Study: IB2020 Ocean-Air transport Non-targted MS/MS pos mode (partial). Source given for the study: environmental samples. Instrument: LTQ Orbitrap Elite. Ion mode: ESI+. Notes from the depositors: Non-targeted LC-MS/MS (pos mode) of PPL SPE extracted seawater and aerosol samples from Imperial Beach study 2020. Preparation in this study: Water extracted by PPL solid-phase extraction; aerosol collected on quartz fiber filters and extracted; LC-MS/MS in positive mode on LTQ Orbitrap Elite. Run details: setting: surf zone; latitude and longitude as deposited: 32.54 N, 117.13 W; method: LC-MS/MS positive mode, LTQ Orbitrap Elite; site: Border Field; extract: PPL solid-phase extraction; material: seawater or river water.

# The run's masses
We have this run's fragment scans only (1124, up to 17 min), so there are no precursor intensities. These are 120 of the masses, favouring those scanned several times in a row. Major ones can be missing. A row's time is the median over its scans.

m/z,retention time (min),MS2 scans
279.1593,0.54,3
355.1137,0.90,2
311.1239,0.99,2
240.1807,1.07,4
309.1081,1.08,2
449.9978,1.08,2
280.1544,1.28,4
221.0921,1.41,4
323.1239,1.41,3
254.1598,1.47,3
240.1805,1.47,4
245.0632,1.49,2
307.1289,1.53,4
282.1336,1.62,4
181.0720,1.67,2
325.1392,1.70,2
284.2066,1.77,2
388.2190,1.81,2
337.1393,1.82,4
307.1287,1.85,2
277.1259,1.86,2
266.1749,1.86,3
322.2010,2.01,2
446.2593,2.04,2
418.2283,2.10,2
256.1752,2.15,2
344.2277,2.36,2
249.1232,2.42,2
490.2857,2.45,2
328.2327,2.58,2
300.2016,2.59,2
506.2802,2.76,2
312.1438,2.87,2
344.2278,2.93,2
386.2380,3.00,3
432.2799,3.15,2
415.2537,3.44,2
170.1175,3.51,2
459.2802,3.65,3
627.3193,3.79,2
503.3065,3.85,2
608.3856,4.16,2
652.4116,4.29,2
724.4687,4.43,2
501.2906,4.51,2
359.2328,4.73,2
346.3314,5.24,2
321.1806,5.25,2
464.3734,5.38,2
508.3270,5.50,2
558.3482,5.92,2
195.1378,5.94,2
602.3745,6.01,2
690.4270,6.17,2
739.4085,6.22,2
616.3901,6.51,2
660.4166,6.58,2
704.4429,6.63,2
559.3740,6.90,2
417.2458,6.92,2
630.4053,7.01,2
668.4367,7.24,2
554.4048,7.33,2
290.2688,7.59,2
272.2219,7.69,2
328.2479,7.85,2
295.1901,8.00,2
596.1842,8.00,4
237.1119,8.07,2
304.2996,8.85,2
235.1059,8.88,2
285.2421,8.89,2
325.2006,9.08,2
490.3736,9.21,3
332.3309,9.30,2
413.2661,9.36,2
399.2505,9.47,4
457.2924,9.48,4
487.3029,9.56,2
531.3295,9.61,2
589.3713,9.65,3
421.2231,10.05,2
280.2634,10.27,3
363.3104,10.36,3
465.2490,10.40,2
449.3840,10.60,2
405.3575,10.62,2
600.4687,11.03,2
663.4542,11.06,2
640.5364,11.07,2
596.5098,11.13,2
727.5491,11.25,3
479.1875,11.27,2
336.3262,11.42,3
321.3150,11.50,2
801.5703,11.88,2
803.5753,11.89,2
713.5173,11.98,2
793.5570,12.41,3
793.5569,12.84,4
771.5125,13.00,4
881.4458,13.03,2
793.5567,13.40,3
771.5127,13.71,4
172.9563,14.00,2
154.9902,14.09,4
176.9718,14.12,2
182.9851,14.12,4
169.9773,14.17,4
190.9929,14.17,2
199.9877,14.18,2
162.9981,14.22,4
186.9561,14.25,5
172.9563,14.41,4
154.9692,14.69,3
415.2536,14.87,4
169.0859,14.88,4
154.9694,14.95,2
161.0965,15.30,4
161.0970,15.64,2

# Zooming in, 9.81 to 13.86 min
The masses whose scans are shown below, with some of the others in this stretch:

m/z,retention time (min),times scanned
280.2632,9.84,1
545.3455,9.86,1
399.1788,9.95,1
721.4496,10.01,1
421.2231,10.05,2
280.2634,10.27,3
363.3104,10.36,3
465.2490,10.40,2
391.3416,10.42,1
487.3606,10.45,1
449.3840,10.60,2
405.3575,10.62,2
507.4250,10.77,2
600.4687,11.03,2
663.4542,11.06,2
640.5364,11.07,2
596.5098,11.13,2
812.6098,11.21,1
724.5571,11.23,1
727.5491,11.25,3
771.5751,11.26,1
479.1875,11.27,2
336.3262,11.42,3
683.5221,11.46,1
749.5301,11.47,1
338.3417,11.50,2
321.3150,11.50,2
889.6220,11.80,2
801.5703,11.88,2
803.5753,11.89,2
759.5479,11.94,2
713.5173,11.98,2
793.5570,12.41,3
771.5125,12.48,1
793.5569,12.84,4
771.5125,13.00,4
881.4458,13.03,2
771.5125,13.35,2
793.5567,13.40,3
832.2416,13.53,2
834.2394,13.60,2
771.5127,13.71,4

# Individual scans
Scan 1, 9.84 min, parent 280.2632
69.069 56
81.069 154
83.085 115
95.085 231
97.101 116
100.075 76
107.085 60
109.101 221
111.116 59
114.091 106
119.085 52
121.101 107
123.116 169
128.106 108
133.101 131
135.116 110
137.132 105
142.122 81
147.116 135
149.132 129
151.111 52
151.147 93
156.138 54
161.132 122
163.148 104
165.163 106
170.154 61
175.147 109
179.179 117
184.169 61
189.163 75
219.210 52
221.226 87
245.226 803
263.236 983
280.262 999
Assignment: A weak lead: FA 18:2 amide, C18H33NO, [M+H]+. (p = 0.61).
Peaks:
  69.069: C5H9+
  81.069: C6H9+ loss of C12H25NO
  83.085: C6H11+ loss of C12H23NO
  95.085: C7H11+ loss of C11H23NO
  97.101: C7H13+ loss of C11H21NO
  100.075: C5H10NO+ loss of C13H24
  107.085: C8H11+ loss of C10H23NO
  109.101: C8H13+ loss of C10H21NO
  111.116: C8H15+ loss of C10H19NO
  114.091: C6H12NO+ loss of C12H22
  119.085: C9H11+
  121.101: C9H13+ loss of C9H21NO
  123.116: C9H15+ loss of C9H19NO
  128.106: C7H14NO+ loss of C11H20
  135.116: C10H15+ loss of C8H19NO
  137.132: C10H17+ loss of C8H17NO
  142.122: C8H16NO+ loss of C10H18
  147.116: C11H15+
  149.132: C11H17+ loss of C7H17NO
  151.111: C10H15O+ loss of C8H19N
  151.147: C11H19+ loss of C7H15NO
  156.138: C9H18NO+ loss of C9H16
  163.148: C12H19+ loss of C6H15NO
  165.163: C12H21+ loss of C6H13NO
  170.154: C10H20NO+ loss of C8H14
  179.179: C13H23+ loss of C5H11NO
  184.169: C11H22NO+ loss of C7H12
  219.210: C16H27+ loss of C2H7NO
  221.226: C16H29+ loss of C2H5NO
  245.226: C18H29+ loss of H2O + NH3
  263.236: C18H31O+ loss of NH3
  280.262: precursor

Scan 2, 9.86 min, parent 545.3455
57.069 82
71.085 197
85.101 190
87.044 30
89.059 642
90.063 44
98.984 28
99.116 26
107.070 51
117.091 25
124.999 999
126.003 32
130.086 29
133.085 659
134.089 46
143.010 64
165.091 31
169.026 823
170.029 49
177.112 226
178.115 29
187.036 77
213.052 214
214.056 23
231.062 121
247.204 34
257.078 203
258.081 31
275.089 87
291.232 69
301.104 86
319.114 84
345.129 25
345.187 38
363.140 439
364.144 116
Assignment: [M+H]+ of C25H53O10P; a weak lead is CCCCCCCCCCCCCOCCOCCOCCOCCOCCOCCOP(=O)(O)O or something close to it. (p = 0.51). Likely class: Organic phosphoric acids and derivatives.
Structure candidates for C25H53O10P [M+H]+, most likely first:
  0.18 CCCCCCCCCCCCCOCCOCCOCCOCCOCCOCCOP(=O)(O)O
  0.08 CC(C)CCCCCCCCCCOCCOCCOCCOCCOCCOCCOP(=O)(O)O
  0.74 something else
Peaks:
  57.069: C4H9+
  71.085: C5H11+
  85.101: C6H13+
  89.059: C4H9O2+
  107.070: C4H11O3+
  124.999: C2H6O4P+
  143.010: C2H8O5P+
  169.026: C4H10O5P+
  177.112: C8H17O4+
  187.036: C4H12O6P+
  213.052: C6H14O6P+
  231.062: C6H16O7P+
  257.078: C8H18O7P+
  275.089: C8H20O8P+
  291.232: C19H31O2+
  301.104: C10H22O8P+
  319.114: C10H24O9P+
  363.140: C12H28O10P+ loss of C13H26

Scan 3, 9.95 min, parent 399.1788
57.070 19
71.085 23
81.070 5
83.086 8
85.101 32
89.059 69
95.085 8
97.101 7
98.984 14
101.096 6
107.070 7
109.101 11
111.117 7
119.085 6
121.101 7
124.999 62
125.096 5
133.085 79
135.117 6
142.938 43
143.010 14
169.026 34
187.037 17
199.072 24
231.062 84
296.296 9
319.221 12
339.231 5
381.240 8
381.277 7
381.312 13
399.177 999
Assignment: Mass differences fit SO3 to 319.221. By mass alone: 121.101 C9H13+, 119.085 C9H11+, 111.117 C8H15+, 109.101 C8H13+, 107.070 C4H11O3+, 101.096 C6H13O+, 97.101 C7H13+, 95.085 C7H11+, 89.059 C4H9O2+, 85.101 C6H13+, 83.086 C6H11+, 81.070 C6H9+, 71.085 C5H11+, 57.070 C4H9+.

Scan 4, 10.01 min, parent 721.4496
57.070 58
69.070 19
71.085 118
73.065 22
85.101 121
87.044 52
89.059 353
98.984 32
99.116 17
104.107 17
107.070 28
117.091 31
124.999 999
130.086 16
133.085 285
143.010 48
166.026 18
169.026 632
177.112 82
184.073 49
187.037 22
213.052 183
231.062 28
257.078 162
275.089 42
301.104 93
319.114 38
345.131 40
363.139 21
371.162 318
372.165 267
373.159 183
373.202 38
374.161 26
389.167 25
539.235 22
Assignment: By mass alone: 89.059 C4H9O2+, 87.044 C4H7O2+, 85.101 C6H13+, 71.085 C5H11+, 57.070 C4H9+.

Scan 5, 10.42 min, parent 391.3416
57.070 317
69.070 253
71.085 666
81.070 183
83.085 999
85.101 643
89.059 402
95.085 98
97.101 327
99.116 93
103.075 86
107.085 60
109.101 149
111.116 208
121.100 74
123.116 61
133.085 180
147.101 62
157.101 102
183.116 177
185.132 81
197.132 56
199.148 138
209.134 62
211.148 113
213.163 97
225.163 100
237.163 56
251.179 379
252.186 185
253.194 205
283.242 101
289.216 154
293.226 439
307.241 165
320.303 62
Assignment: By mass alone: 157.101 C12H13+, 147.101 C7H15O3+, 123.116 C9H15+, 121.100 C9H13+, 111.116 C8H15+, 109.101 C8H13+, 107.085 C8H11+, 103.075 C5H11O2+, 99.116 C7H15+, 97.101 C7H13+, 95.085 C7H11+, 89.059 C4H9O2+, 85.101 C6H13+, 83.085 C6H11+, 81.070 C6H9+, 71.085 C5H11+, 69.070 C5H9+, 57.070 C4H9+. Formula candidates: C22H47O5+, score 0.43.

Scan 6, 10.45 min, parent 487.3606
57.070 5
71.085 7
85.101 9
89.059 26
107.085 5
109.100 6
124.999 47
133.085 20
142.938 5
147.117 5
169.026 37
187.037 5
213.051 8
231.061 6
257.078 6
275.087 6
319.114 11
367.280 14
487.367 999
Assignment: Formula candidates: C25H52NaO7+, score 0.60. Top candidate: [M+Na]+ of C25H52O7. If C25H52NaO7+: fragments: 367.280 C20H40NaO4+, 147.117 C11H15+, 109.100 C8H13+, 107.085 C8H11+, 85.101 C6H13+, 71.085 C5H11+, 57.070 C4H9+.

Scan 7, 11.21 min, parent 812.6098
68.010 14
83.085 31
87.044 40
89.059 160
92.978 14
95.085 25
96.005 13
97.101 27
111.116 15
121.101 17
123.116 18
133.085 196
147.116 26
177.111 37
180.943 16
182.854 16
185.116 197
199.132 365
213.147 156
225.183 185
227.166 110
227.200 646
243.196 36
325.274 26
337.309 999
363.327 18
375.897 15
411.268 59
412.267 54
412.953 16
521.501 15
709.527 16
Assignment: [M+NH4]+ of C42H82O13; a weak lead is CCCCCCCCCCCC(=O)OCCOCCOCCOCCOCCOCCOCCOCCOCCOCCOC(=O)CCCCCCCCC or something close to it. This scan alone may not settle the call. (p = 0.56).
Peaks:
  87.044: C4H7O2+
  89.059: C4H9O2+
  185.116: C10H17O3+
  199.132: C11H19O3+
  213.147: C12H21O3+
  225.183: C14H25O2+
  227.166: C16H21N+•
  227.200: C14H27O2+
  337.309: C22H41O2+
  412.267: C22H38NO6+

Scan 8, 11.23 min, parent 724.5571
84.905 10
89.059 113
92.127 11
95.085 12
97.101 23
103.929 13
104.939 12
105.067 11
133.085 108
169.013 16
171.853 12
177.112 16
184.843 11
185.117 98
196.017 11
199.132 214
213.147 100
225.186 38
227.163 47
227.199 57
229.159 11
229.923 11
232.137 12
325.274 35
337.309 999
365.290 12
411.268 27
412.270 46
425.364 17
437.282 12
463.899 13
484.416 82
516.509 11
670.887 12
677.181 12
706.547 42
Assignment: By mass alone: 89.059 C4H9O2+.

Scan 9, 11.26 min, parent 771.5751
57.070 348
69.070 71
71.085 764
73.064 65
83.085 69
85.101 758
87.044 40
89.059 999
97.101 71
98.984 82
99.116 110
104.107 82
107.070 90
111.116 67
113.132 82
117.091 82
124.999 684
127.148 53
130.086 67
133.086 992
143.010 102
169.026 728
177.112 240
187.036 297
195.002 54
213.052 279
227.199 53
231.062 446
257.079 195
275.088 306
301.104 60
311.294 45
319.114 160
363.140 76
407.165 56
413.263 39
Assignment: By mass alone: 130.086 C6H12NO2+, 127.148 C9H19+, 117.091 C6H13O2+, 113.132 C8H17+, 111.116 C8H15+, 107.070 C4H11O3+, 104.107 C5H14NO+, 99.116 C7H15+, 97.101 C7H13+, 89.059 C4H9O2+, 85.101 C6H13+, 83.085 C6H11+, 73.064 C4H9O+, 71.085 C5H11+, 69.070 C5H9+, 57.070 C4H9+.

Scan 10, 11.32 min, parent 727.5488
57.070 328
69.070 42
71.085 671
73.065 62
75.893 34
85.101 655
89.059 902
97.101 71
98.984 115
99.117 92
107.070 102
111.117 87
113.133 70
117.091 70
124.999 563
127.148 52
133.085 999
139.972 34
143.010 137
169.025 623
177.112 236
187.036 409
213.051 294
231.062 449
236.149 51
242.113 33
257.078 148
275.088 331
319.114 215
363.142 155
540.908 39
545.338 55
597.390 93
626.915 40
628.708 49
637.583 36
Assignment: By mass alone: 127.148 C9H19+, 113.133 C8H17+, 111.117 C8H15+, 99.117 C7H15+, 97.101 C7H13+, 89.059 C4H9O2+, 85.101 C6H13+, 73.065 C4H9O+, 71.085 C5H11+, 57.070 C4H9+. Formula candidates: C38H80O10P+, score 0.25.

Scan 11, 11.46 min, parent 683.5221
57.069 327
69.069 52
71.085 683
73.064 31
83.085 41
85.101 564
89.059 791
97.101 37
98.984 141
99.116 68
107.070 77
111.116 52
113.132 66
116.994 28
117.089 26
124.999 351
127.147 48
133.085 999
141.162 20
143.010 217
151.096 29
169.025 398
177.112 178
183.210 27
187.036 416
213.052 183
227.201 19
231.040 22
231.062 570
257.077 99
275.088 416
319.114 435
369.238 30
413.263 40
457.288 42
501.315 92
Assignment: By mass alone: 113.132 C8H17+, 111.116 C8H15+, 107.070 C4H11O3+, 99.116 C7H15+, 89.059 C4H9O2+, 85.101 C6H13+, 71.085 C5H11+, 69.069 C5H9+, 57.069 C4H9+. Formula candidates: C36H76O9P+, score 0.29.

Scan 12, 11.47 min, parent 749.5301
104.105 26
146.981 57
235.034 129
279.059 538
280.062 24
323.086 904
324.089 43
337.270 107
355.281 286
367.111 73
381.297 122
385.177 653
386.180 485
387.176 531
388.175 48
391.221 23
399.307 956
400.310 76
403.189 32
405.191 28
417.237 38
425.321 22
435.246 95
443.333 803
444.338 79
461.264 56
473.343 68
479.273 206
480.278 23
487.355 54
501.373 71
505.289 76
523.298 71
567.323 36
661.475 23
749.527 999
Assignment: Formula candidates: C38H79NaO10P+, score 0.19.

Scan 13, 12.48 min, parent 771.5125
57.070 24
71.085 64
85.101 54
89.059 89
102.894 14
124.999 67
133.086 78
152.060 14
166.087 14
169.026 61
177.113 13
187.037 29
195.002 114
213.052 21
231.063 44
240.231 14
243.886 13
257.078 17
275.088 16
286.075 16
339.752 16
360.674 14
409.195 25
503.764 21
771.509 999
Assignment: By mass alone: 89.059 C4H9O2+, 85.101 C6H13+, 71.085 C5H11+, 57.070 C4H9+.

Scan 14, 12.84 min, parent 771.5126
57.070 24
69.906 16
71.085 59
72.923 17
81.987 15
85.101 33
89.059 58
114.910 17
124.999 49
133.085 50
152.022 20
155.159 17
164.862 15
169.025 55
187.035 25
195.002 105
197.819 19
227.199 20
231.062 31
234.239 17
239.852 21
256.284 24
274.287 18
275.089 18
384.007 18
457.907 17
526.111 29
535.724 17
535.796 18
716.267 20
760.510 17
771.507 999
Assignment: By mass alone: 89.059 C4H9O2+, 85.101 C6H13+, 71.085 C5H11+, 57.070 C4H9+.

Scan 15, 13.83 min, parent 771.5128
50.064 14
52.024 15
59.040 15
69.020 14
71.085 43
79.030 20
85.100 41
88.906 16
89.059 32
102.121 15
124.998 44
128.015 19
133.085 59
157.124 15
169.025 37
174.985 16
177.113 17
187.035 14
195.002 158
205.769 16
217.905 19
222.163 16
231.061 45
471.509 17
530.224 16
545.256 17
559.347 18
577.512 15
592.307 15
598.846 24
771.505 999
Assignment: By mass alone: 89.059 C4H9O2+, 85.100 C6H13+, 71.085 C5H11+.

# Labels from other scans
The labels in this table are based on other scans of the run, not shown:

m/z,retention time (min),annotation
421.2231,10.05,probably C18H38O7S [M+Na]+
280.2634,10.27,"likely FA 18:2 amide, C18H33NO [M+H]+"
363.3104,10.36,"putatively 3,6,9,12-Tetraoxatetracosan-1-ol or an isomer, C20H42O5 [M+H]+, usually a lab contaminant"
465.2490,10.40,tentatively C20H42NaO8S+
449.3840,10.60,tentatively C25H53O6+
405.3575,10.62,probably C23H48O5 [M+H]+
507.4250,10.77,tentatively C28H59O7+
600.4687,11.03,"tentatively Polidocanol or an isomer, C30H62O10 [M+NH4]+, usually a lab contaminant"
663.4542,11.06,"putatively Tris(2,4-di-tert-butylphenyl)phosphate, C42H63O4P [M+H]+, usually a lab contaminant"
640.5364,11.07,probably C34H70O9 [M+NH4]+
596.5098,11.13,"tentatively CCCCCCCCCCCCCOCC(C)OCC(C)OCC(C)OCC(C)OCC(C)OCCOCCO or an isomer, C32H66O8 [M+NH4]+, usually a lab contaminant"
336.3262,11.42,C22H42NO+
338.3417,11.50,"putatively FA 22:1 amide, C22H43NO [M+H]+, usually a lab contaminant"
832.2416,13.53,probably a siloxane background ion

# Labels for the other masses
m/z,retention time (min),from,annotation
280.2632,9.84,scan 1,"tentatively FA 18:2 amide, C18H33NO [M+H]+, usually a lab contaminant"
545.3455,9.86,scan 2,"tentatively CCCCCCCCCCCCCOCCOCCOCCOCCOCCOCCOP(=O)(O)O or an isomer, C25H53O10P [M+H]+, usually a lab contaminant"
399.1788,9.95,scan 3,unassigned
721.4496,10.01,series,"probably a PEG-type polymer or detergent, one of a series with steps of C2H4O"
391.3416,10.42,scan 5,unassigned
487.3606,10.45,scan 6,unassigned
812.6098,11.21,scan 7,"tentatively CCCCCCCCCCCC(=O)OCCOCCOCCOCCOCCOCCOCCOCCOCCOCCOC(=O)CCCCCCCCC or an isomer, C42H82O13 [M+NH4]+, usually a lab contaminant"
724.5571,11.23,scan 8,unassigned
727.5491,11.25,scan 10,unassigned
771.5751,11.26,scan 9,unassigned
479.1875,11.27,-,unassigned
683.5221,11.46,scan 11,unassigned
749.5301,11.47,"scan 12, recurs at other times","unassigned (perhaps background, or a peak's tail)"
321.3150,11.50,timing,"probably [M+H-NH3]+ of the molecule that gives 338.3417 (putatively FA 22:1 amide), usually a lab contaminant"
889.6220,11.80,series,"probably a PEG-type polymer or detergent, one of a series with steps of C2H4O"
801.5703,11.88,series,"probably a PEG-type polymer or detergent, one of a series with steps of C2H4O"
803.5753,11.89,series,"probably a PEG-type polymer or detergent, one of a series with steps of C2H4O"
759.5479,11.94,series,"probably a PEG-type polymer or detergent, one of a series with steps of C2H4O"
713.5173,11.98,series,"probably a PEG-type polymer or detergent, one of a series with steps of C2H4O"
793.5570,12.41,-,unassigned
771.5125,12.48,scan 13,unassigned
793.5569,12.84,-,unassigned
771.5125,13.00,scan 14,unassigned
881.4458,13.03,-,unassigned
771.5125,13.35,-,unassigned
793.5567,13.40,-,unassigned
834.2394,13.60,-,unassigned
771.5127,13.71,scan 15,unassigned

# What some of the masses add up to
- At 11.50 min, 2 masses probably come from one molecule, putatively FA 22:1 amide (C22H43NO), usually a lab contaminant: 338.3417 [M+H]+ and 321.3150 [M+H-NH3]+.